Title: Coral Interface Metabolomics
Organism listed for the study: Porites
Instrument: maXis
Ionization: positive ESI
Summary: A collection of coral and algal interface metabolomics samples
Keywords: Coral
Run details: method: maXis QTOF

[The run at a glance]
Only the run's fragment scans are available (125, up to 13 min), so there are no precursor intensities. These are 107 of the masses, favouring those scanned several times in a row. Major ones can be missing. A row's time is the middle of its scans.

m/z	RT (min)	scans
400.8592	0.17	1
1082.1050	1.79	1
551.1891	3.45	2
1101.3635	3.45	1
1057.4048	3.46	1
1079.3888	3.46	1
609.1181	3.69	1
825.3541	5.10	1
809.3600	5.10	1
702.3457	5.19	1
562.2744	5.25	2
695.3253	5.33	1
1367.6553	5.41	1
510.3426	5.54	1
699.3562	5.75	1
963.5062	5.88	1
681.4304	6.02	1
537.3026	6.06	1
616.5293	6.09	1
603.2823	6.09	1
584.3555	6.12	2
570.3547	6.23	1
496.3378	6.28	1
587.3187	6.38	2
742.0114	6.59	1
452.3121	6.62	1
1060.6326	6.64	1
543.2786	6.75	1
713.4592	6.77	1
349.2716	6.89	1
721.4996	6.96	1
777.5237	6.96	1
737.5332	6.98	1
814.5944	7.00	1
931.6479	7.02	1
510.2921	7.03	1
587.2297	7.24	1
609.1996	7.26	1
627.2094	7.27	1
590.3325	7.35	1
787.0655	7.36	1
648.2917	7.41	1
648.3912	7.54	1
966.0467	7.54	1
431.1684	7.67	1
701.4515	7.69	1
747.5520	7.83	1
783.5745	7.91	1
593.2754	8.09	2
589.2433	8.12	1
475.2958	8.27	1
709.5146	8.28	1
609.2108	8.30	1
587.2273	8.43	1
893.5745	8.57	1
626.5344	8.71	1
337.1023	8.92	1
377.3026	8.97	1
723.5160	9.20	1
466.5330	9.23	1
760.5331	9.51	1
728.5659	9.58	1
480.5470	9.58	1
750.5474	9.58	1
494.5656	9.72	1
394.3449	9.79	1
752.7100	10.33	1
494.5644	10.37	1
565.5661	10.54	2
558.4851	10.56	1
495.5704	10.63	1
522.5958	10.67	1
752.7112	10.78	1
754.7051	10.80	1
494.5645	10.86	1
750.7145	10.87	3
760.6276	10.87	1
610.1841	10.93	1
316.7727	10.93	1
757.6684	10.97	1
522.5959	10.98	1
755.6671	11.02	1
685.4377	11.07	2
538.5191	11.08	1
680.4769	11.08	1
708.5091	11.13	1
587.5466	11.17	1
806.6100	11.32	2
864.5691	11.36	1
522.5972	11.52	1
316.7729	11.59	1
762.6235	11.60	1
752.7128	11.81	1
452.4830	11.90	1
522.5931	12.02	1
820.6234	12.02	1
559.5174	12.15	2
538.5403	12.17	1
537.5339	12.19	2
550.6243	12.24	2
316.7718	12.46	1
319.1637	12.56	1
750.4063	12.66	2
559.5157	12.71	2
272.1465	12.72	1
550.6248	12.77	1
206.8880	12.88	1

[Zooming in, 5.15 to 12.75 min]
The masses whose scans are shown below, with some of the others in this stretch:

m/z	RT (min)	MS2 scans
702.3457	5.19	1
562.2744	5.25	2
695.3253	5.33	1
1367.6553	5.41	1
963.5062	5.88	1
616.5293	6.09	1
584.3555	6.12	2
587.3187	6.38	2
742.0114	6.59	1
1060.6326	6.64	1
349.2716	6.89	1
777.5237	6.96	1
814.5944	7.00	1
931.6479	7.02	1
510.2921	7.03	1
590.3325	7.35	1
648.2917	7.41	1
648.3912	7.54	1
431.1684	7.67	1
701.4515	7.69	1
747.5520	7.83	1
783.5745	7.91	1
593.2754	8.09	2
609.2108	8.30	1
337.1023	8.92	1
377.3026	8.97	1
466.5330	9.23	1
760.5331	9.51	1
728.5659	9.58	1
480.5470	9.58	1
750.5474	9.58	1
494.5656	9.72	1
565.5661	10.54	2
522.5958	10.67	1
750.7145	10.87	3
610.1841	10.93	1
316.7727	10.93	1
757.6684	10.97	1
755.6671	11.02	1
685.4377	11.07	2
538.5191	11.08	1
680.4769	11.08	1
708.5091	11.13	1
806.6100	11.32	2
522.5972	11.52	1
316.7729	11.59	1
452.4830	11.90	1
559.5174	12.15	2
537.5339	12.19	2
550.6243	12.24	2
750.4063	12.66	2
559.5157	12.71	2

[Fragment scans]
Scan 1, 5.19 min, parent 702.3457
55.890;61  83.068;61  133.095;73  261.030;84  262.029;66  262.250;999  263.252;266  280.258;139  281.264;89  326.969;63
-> No confident formula. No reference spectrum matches.

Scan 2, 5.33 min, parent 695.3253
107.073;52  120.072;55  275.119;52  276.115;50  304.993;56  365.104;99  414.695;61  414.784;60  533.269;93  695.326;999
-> Ion formula probably C33H52NaO14+.

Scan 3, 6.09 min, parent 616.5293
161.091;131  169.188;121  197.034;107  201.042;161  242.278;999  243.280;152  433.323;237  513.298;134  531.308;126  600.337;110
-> Fragments with one fitting formula: 161.091 C6H13N2O3+. No confident formula. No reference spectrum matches.

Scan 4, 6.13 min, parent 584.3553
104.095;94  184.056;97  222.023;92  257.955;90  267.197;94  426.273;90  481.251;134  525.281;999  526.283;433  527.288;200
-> Ion formula probably C32H51NNaO7+.
Annotated peaks:
  267.197 C16H27O3+
  525.281 C29H42NaO7+

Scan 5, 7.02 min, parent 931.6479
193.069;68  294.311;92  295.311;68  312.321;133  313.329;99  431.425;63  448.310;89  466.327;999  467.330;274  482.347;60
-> Likely the lipid LPE O-18:1 (C23H48NO6P, [2M+H]+). Another ion of the same compound would help confirm this.
Annotated peaks:
  295.311 C19H39N2+
  431.425 C30H55O+
  448.310 C23H48NO3P2+
  466.327 C23H49NO6P+
  482.347 C27H48NO6+

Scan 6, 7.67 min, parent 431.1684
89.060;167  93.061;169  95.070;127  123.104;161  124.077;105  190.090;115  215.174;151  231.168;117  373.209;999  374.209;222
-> Fragments with one fitting formula: 89.060 C4H9O2+. No confident formula. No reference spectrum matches.

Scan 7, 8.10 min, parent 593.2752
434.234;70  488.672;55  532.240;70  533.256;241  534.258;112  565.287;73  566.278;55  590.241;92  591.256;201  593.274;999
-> Ion formula probably C35H37N4O5+. Another ion of the same compound would help confirm this.

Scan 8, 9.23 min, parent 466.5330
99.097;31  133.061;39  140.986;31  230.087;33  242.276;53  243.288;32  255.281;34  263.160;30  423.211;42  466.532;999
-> Ion formula probably C32H68N+. This scan alone may not settle the call.

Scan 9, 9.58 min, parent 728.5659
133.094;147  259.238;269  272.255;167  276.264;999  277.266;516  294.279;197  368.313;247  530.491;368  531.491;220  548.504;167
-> The ion is C41H78NO9+. This scan alone may not settle the call. Much of the strong signal is not assigned to this ion.

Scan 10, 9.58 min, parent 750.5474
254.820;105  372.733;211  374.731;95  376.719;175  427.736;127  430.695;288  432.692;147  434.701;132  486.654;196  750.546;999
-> Ion formula probably C41H77NNaO9+. Another ion of the same compound would help confirm this. Much of the strong signal is not assigned to this ion.

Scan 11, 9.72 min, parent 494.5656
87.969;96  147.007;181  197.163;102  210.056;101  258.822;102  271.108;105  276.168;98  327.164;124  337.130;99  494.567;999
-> Ion formula probably C34H72N+. This scan alone may not settle the call.

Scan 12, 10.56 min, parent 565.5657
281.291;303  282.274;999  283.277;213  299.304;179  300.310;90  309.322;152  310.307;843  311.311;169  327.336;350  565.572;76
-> The ion is C36H73N2O2+. This scan alone may not settle the call. Much of the strong signal is not assigned to this ion.

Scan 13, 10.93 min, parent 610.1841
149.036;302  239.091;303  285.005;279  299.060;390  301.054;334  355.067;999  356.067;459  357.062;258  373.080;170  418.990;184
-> Reads as siloxane background ion. This scan alone may not settle the call.

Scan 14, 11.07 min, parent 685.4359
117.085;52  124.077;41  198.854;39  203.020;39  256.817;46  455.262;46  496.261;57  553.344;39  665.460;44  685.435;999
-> The ion is C42H63NaO4P+. Another ion of the same compound would help confirm this.

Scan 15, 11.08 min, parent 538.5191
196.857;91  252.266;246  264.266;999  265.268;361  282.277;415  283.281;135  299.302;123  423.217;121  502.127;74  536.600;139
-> The ion is C34H68NO3+. Much of the strong signal is not assigned to this ion.

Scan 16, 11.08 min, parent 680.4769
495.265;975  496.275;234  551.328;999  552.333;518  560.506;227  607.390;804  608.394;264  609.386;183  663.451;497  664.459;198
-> [M+NH4]+ of C42H63O4P; best candidate, uncertain: Tris(2,4-di-tert-butylphenyl)phosphate, CC(C)(C)c1ccc(OP(=O)(Oc2ccc(C(C)(C)C)cc2C(C)(C)C)Oc2ccc(C(C)(C)C)cc2C(C)(C)C)c(C(C)(C)C)c1.
Chance of each structure for C42H63O4P [M+NH4]+:
  Tris(2,4-di-tert-butylphenyl)phosphate, CC(C)(C)c1ccc(OP(=O)(Oc2ccc(C(C)(C)C)cc2C(C)(C)C)Oc2ccc(C(C)(C)C)cc2C(C)(C)C)c(C(C)(C)C)c1 0.68
  not listed 0.32
Annotated peaks:
  495.265 C30H40O4P+
  496.275 C30H41O4P+•
  551.328 C34H48O4P+
  607.390 C38H56O4P+
  663.451 C42H64O4P+
  664.459 C42H65O4P+•

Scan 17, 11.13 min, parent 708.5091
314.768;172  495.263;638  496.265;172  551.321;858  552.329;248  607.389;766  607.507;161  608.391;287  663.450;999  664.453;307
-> Precursor loses C2H7N to 663.450. No confident formula. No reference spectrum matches.

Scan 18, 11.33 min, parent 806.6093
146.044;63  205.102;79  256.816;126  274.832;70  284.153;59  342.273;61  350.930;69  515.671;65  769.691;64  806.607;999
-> Ion formula probably C45H85NNaO9+. Another ion of the same compound would help confirm this.

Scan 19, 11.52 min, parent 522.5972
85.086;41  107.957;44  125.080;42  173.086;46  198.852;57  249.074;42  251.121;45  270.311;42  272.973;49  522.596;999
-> Ion formula probably C36H76N+. This scan alone may not settle the call.

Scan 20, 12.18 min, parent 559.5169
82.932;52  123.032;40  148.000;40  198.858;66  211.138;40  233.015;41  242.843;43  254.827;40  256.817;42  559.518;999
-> Ion formula probably C34H68N2NaO2+. Another ion of the same compound would help confirm this.

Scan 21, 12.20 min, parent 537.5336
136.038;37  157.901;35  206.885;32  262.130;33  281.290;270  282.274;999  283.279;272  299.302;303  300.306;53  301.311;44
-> Ion formula probably C34H69N2O2+. This scan alone may not settle the call. Much of the strong signal is not assigned to this ion.

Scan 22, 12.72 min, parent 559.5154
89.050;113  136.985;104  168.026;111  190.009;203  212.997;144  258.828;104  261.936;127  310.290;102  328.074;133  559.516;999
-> Ion formula probably C34H68N2NaO2+. Another ion of the same compound would help confirm this.

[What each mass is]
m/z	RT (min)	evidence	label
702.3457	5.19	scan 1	unknown
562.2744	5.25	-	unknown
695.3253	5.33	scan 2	tentatively C33H52NaO14+
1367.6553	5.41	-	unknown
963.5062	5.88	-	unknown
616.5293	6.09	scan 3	unknown
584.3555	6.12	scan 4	tentatively C32H51NNaO7+
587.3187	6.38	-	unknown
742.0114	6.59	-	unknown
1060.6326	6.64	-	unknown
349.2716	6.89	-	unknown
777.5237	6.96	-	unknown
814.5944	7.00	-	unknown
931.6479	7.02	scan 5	likely LPE O-18:1, C23H48NO6P [2M+H]+
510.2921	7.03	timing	probably [M+2Na-H]+ of the molecule that gives 931.6479 (likely LPE O-18:1)
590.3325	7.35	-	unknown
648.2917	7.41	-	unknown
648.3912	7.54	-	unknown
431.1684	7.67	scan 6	unknown
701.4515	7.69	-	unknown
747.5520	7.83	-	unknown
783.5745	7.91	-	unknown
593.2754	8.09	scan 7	tentatively C35H37N4O5+
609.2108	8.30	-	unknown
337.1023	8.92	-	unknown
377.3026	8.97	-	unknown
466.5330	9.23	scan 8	tentatively C32H68N+
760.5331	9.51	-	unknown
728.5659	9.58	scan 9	probably C41H78NO9+ (the spectrum may be mixed)
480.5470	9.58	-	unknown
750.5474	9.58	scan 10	tentatively C41H77NNaO9+ (the spectrum may be mixed)
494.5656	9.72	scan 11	tentatively C34H72N+
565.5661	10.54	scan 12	probably C36H73N2O2+ (the spectrum may be mixed)
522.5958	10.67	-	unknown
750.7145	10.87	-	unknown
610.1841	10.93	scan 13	probably a siloxane background ion
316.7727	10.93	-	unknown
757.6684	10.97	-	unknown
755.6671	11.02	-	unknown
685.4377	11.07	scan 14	probably C42H63NaO4P+
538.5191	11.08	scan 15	probably C34H68NO3+ (the spectrum may be mixed)
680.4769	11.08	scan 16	tentatively Tris(2,4-di-tert-butylphenyl)phosphate, C42H63O4P [M+NH4]+, usually a lab contaminant
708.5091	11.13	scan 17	unknown
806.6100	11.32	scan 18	tentatively C45H85NNaO9+
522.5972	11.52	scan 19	tentatively C36H76N+
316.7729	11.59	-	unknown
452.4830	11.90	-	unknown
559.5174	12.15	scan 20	tentatively C34H68N2NaO2+
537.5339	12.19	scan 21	tentatively C34H69N2O2+ (the spectrum may be mixed)
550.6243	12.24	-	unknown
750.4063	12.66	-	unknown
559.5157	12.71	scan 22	tentatively C34H68N2NaO2+

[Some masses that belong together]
- At 7.02 min, 2 masses probably come from one molecule, likely LPE O-18:1 (C23H48NO6P): 931.6479 [2M+H]+ and 510.2921 [M+2Na-H]+.